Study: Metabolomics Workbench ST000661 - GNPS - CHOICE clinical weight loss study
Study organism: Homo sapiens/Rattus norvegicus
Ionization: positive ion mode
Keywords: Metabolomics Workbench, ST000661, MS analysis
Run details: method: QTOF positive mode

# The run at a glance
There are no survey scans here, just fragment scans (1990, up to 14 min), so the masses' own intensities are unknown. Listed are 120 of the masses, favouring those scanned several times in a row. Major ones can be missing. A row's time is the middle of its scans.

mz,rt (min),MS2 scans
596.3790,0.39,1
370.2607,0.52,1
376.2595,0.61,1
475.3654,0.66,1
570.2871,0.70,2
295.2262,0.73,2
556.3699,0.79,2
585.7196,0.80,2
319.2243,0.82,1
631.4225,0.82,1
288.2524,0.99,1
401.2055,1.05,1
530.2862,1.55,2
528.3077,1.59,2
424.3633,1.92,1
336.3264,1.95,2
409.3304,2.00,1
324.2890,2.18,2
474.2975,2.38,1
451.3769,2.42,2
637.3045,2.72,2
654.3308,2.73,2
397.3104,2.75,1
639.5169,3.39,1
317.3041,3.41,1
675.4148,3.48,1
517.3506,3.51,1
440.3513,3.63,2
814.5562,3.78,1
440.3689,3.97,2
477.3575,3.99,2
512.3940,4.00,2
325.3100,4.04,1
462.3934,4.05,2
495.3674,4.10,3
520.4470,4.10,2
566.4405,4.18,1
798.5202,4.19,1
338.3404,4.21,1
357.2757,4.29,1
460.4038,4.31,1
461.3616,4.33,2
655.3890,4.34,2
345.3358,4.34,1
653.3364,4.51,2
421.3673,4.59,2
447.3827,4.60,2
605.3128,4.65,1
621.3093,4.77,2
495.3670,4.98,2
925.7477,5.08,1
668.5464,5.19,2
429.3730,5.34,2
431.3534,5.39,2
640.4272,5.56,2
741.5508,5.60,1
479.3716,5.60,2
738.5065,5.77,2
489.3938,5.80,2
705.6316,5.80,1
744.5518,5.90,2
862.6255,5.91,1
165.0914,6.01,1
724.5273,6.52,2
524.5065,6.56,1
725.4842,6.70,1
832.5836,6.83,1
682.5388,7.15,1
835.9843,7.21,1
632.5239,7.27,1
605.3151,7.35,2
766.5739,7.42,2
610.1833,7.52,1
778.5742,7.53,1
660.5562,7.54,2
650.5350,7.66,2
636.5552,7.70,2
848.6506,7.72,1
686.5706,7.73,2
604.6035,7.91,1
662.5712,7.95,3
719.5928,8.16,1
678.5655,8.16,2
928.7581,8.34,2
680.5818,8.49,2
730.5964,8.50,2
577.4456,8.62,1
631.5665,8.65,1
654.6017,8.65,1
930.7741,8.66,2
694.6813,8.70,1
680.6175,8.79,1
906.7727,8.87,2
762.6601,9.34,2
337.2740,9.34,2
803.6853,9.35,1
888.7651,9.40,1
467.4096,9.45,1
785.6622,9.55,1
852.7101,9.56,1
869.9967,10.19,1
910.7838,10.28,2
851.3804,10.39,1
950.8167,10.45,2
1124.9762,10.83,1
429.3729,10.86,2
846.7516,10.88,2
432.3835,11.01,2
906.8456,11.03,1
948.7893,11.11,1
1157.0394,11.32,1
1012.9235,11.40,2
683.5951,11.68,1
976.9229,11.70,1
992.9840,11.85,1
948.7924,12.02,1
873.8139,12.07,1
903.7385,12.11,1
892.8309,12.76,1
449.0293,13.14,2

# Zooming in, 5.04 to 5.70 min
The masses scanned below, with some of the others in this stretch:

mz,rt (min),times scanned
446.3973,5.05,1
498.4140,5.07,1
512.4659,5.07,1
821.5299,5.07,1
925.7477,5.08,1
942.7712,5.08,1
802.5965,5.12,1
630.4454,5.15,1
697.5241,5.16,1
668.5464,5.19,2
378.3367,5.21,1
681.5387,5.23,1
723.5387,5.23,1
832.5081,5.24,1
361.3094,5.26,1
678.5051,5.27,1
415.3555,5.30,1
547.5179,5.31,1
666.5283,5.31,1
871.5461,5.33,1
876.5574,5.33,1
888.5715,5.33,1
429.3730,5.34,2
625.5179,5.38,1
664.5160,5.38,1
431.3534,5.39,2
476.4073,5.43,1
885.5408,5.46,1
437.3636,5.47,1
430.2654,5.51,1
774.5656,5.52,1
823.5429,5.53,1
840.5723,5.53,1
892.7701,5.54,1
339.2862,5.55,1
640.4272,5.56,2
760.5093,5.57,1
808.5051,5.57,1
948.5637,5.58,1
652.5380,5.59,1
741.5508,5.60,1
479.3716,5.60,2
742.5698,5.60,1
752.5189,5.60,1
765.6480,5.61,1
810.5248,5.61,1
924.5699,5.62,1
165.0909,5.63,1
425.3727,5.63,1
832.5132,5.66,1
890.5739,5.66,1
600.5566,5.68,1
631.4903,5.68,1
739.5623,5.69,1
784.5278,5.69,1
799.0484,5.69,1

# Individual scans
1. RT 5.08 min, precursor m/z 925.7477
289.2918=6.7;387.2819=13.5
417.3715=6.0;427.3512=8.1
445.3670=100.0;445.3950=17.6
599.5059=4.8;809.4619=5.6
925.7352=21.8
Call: The ion is C58H101O8+. Another ion of the same compound would help confirm this.
Assigned peaks: m/z 599.5059 C39H67O4+; m/z 445.3670 C29H49O3+; m/z 417.3715 C28H49O2+

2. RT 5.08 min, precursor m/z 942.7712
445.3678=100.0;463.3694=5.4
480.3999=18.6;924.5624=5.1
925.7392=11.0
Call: C58H104NO8+; most likely C29H50O4 as [2M+NH4]+. No structure assigned. Another ion of the same compound would help confirm this.
Assigned peaks: m/z 445.3678 C29H49O3+

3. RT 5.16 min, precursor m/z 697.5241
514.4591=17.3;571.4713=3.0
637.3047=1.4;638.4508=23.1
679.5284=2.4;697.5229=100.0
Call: [M+Na]+ of SM 32:1;O2, C37H75N2O6P.
Assigned peaks: m/z 697.5229 C37H75N2NaO6P+ (precursor); m/z 638.4508 C34H66NNaO6P+ (loss of C3H9N); m/z 514.4591 C32H61NNaO2+

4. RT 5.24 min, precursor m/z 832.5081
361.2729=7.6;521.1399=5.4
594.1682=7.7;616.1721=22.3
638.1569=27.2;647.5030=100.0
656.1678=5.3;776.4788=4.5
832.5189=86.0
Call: PS 40:8, C46H74NO10P, [M+H]+; phosphatidylserine by its class-specific fragments.
Assigned peaks: m/z 832.5189 C46H75NO10P+ (precursor); m/z 361.2729 C23H37O3+

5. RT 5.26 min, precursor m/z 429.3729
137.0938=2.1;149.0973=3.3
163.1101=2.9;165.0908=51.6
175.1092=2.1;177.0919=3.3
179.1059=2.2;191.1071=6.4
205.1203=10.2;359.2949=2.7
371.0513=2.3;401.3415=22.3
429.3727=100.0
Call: The ion is C29H49O2+. This scan alone may not settle the call.
Assigned peaks: m/z 429.3727 C29H49O2+ (precursor); m/z 401.3415 C27H45O2+ (loss of C2H4); m/z 359.2949 C24H39O2+ (loss of C5H10); m/z 191.1071 C12H15O2+; m/z 179.1059 C11H15O2+; m/z 177.0919 C11H13O2+; m/z 165.0908 C10H13O2+; m/z 149.0973 C10H13O+

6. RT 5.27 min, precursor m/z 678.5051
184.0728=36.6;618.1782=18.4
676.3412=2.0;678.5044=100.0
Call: phosphatidylcholine; PC 28:0; C36H72NO8P; [M+H]+.
Assigned peaks: m/z 678.5044 C36H73NO8P+ (precursor); m/z 184.0728 C5H15NO4P+

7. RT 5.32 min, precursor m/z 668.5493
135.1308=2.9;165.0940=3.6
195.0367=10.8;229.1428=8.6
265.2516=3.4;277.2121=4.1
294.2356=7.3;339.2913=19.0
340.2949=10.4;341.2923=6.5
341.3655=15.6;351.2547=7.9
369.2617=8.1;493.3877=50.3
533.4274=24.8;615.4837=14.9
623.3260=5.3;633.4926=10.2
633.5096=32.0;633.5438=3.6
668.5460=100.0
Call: Ion formula probably C39H74NO7+. This spectrum alone may not be enough to confirm it.
Assigned peaks: m/z 668.5460 C39H74NO7+ (precursor); m/z 633.5096 C39H69O6+ (loss of H2O + NH3); m/z 493.3877 C30H53O5+; m/z 351.2547 C21H35O4+; m/z 339.2913 C21H39O3+; m/z 294.2356 C22H30+•; m/z 265.2516 C18H33O+; m/z 229.1428 C12H21O4+

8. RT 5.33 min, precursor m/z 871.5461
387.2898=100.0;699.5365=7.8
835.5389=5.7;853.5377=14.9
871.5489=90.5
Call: C50H80O10P+; most likely C50H79O10P as [M+H]+. No structure assigned. Likely class: Glycerophospholipids.
Assigned peaks: m/z 871.5489 C50H80O10P+ (precursor); m/z 853.5377 C50H78O9P+ (loss of H2O); m/z 387.2898 C25H39O3+

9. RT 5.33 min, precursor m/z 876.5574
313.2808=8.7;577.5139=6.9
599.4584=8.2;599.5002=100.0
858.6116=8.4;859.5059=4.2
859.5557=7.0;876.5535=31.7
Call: PI 36:4, C45H79O13P, [M+NH4]+; phosphatidylinositol by its class-specific fragments.

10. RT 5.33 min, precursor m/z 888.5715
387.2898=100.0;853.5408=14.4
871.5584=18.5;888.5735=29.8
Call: Elutes with scan 8, and together they fit one molecule, C50H79O10P, as [M+H]+ there and [M+NH4]+ here. So this ion is probably C50H83NO10P+.
Assigned peaks: m/z 888.5735 C50H83NO10P+ (precursor); m/z 853.5408 C50H78O9P+ (loss of H2O + NH3); m/z 387.2898 C25H39O3+

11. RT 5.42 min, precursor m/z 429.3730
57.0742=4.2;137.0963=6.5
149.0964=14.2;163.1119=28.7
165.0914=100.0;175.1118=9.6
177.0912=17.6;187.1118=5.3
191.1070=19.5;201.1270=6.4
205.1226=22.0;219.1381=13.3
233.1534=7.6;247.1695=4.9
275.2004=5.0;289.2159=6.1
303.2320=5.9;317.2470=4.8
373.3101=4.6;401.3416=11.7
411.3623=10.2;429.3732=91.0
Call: The ion is C29H49O2+. Likely class: Prenol lipids.
Assigned peaks: m/z 429.3732 C29H49O2+ (precursor); m/z 411.3623 C29H47O+ (loss of H2O); m/z 401.3416 C27H45O2+ (loss of C2H4); m/z 373.3101 C25H41O2+ (loss of C4H8); m/z 317.2470 C21H33O2+; m/z 303.2320 C20H31O2+; m/z 289.2159 C19H29O2+; m/z 275.2004 C18H27O2+; m/z 247.1695 C16H23O2+; m/z 233.1534 C15H21O2+; m/z 219.1381 C14H19O2+; m/z 205.1226 C13H17O2+; m/z 201.1270 C14H17O+; m/z 191.1070 C12H15O2+; m/z 187.1118 C13H15O+; m/z 177.0912 C11H13O2+; m/z 175.1118 C12H15O+; m/z 165.0914 C10H13O2+; m/z 163.1119 C11H15O+; m/z 149.0964 C10H13O+; m/z 137.0963 C9H13O+

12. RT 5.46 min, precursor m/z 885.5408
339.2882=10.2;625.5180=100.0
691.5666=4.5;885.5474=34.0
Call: C47H82O13P+; most likely C47H81O13P as [M+H]+. No structure assigned. Likely class: Glycerophospholipids.
Assigned peaks: m/z 885.5474 C47H82O13P+ (precursor); m/z 339.2882 C21H39O3+

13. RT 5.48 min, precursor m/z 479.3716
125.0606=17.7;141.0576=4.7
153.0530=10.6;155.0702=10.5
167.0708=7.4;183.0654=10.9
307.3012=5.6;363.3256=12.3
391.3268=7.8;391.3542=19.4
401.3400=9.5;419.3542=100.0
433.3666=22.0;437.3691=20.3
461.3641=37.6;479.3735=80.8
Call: The ion is C29H51O5+.
Assigned peaks: m/z 479.3735 C29H51O5+ (precursor); m/z 461.3641 C29H49O4+ (loss of H2O); m/z 433.3666 C28H49O3+ (loss of CH2O2); m/z 419.3542 C27H47O3+ (loss of C2H4O2); m/z 401.3400 C27H45O2+ (loss of C2H6O3); m/z 363.3256 C24H43O2+; m/z 307.3012 C21H39O+; m/z 183.0654 C9H11O4+; m/z 167.0708 C9H11O3+; m/z 155.0702 C8H11O3+; m/z 125.0606 C7H9O2+

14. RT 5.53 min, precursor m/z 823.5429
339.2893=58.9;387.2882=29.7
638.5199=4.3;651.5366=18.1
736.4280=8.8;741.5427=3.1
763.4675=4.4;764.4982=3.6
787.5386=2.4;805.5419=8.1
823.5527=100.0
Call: C46H80O10P+; most likely C46H79O10P as [M+H]+. No structure assigned.
Assigned peaks: m/z 823.5527 C46H80O10P+ (precursor); m/z 805.5419 C46H78O9P+ (loss of H2O); m/z 741.5427 C42H78O8P+ (loss of C4H2O2); m/z 387.2882 C25H39O3+; m/z 339.2893 C21H39O3+

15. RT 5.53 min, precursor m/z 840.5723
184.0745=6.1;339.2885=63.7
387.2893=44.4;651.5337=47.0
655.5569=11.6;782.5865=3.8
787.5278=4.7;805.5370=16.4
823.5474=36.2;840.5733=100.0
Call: Elutes with scan 14, and together they fit one molecule, C46H79O10P, as [M+H]+ there and [M+NH4]+ here. Lipid: PG 40:6 (C46H79O10P, [M+NH4]+).
Assigned peaks: m/z 840.5733 C46H83NO10P+ (precursor); m/z 823.5474 C46H80O10P+ (loss of NH3); m/z 805.5370 C46H78O9P+ (loss of H2O + NH3); m/z 787.5278 C46H76O8P+ (loss of 2 H2O + NH3); m/z 387.2893 C25H39O3+; m/z 339.2885 C21H39O3+

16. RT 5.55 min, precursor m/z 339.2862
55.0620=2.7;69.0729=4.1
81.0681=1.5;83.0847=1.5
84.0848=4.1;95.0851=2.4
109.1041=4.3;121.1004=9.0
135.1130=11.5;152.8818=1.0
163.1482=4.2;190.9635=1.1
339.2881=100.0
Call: By mass alone: 135.1130 C5H15N2O2+, 95.0851 C7H11+.

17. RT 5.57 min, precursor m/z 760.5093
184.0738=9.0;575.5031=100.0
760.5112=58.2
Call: Level 3: PS 34:2 | C40H74NO10P | [M+H]+.
Assigned peaks: m/z 760.5112 C40H75NO10P+ (precursor); m/z 575.5031 C37H67O4+

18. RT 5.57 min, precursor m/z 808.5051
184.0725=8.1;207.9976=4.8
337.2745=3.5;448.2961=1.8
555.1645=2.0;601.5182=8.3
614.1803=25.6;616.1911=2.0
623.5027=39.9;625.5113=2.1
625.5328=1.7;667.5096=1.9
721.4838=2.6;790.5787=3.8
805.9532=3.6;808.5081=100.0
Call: The ion is C44H75NO10P+.

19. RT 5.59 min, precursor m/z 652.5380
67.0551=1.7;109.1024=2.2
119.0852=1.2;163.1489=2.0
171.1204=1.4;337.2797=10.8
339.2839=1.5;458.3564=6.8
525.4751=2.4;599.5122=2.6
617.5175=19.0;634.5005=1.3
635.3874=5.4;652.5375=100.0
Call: By mass alone: 163.1489 C12H19+, 119.0852 C9H11+, 67.0551 C5H7+.

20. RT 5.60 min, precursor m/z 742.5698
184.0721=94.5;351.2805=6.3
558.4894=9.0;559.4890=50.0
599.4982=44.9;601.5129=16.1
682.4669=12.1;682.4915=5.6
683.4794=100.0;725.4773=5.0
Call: [M+H]+ of PC O-34:3, C42H80NO7P (rule-based lipid annotation).
Assigned peaks: m/z 558.4894 C36H64NO3+

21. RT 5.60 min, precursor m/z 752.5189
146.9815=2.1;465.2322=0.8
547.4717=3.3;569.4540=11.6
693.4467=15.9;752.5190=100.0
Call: C40H76NNaO8P+; most likely C40H76NO8P as [M+Na]+. No structure assigned. Likely class: Glycerophospholipids.
Assigned peaks: m/z 752.5190 C40H76NNaO8P+ (precursor); m/z 693.4467 C37H67NaO8P+ (loss of C3H9N); m/z 146.9815 C2H5NaO4P+

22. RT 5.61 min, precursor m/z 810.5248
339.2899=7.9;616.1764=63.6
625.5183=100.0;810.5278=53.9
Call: Fragments are those of a phosphatidylserine. Mass fits PS 38:5, C44H76NO10P, as [M+H]+.
Assigned peaks: m/z 810.5278 C44H77NO10P+ (precursor); m/z 339.2899 C21H39O3+

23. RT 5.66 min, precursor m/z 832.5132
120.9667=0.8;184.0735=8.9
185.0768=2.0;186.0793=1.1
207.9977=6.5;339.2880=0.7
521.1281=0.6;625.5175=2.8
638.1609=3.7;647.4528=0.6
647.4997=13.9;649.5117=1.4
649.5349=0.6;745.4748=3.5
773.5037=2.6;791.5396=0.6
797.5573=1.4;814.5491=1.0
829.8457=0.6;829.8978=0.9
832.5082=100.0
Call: The ion is C44H76NNaO10P+.

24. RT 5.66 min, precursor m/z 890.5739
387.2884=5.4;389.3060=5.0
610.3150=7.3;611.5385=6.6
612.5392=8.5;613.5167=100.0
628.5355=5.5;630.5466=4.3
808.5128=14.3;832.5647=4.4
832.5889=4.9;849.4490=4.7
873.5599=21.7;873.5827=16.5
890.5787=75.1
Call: Lipid: PI 37:4 (C46H81O13P, [M+NH4]+).
Assigned peaks: m/z 890.5787 C46H85NO13P+ (precursor); m/z 808.5128 C44H75NO10P+; m/z 630.5466 C40H72NO4+; m/z 613.5167 C40H69O4+; m/z 611.5385 C41H71O3+; m/z 389.3060 C25H41O3+; m/z 387.2884 C25H39O3+

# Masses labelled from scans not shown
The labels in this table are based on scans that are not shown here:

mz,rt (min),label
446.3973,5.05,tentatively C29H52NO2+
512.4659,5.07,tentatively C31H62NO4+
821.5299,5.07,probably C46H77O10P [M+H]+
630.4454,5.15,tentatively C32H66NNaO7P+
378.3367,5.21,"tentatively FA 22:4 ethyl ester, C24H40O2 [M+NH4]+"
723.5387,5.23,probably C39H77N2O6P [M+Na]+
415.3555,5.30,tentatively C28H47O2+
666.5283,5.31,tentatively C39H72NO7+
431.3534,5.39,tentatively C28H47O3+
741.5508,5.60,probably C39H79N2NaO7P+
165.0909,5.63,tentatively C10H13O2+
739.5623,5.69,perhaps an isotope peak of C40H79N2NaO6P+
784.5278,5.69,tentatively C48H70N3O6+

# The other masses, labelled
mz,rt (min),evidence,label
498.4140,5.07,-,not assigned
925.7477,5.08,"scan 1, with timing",probably [2M+H]+ of the molecule that gives 942.7712 (C29H50O4)
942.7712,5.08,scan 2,probably C29H50O4 [2M+NH4]+
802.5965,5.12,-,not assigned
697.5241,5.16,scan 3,"SM 32:1;O2, C37H75N2O6P [M+Na]+"
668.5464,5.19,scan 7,tentatively C39H74NO7+
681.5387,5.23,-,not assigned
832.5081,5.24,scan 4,"PS 40:8, C46H74NO10P [M+H]+"
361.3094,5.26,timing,probably [M+H]+ of the molecule that gives 378.3367 (tentatively FA 22:4 ethyl ester)
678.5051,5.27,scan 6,"PC 28:0, C36H72NO8P [M+H]+"
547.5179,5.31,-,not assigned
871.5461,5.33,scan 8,probably C50H79O10P [M+H]+
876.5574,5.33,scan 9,"PI 36:4, C45H79O13P [M+NH4]+"
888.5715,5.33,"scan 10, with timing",probably [M+NH4]+ of the molecule that gives 871.5461 (C50H79O10P)
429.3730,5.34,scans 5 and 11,probably C29H49O2+
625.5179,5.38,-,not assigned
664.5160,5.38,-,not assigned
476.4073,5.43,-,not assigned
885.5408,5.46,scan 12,probably C47H81O13P [M+H]+
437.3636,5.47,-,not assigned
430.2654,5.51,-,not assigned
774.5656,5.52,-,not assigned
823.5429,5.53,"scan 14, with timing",probably [M+H]+ of the molecule that gives 840.5723 (PG 40:6 or its isomer BMP)
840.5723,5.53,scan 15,"PG 40:6 or its isomer BMP, C46H79O10P [M+NH4]+"
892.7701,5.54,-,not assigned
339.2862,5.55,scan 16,not assigned
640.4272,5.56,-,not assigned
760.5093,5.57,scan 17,"PS 34:2, C40H74NO10P [M+H]+"
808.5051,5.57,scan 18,probably C44H75NO10P+
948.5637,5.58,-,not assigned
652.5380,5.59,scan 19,not assigned
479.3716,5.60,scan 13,C29H51O5+
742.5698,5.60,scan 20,"PC O-34:3, C42H80NO7P [M+H]+"
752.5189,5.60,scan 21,probably C40H76NO8P [M+Na]+
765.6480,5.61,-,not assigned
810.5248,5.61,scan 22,"PS 38:5, C44H76NO10P [M+H]+"
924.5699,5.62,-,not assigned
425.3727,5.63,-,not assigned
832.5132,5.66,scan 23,probably C44H76NNaO10P+
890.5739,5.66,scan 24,"PI 37:4, C46H81O13P [M+NH4]+"
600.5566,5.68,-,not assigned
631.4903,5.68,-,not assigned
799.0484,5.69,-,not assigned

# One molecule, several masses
- At 5.08 min, 2 masses probably come from one molecule, C29H50O4: 942.7712 [2M+NH4]+ and 925.7477 [2M+H]+.
- At 5.21 min, 2 masses probably come from one molecule, tentatively FA 22:4 ethyl ester (C24H40O2): 378.3367 [M+NH4]+ and 361.3094 [M+H]+.
- At 5.33 min, 2 masses probably come from one molecule, C50H79O10P: 871.5461 [M+H]+ and 888.5715 [M+NH4]+.
- At 5.53 min, 2 masses probably come from one molecule, PG 40:6 or its isomer BMP (C46H79O10P): 840.5723 [M+NH4]+ and 823.5429 [M+H]+.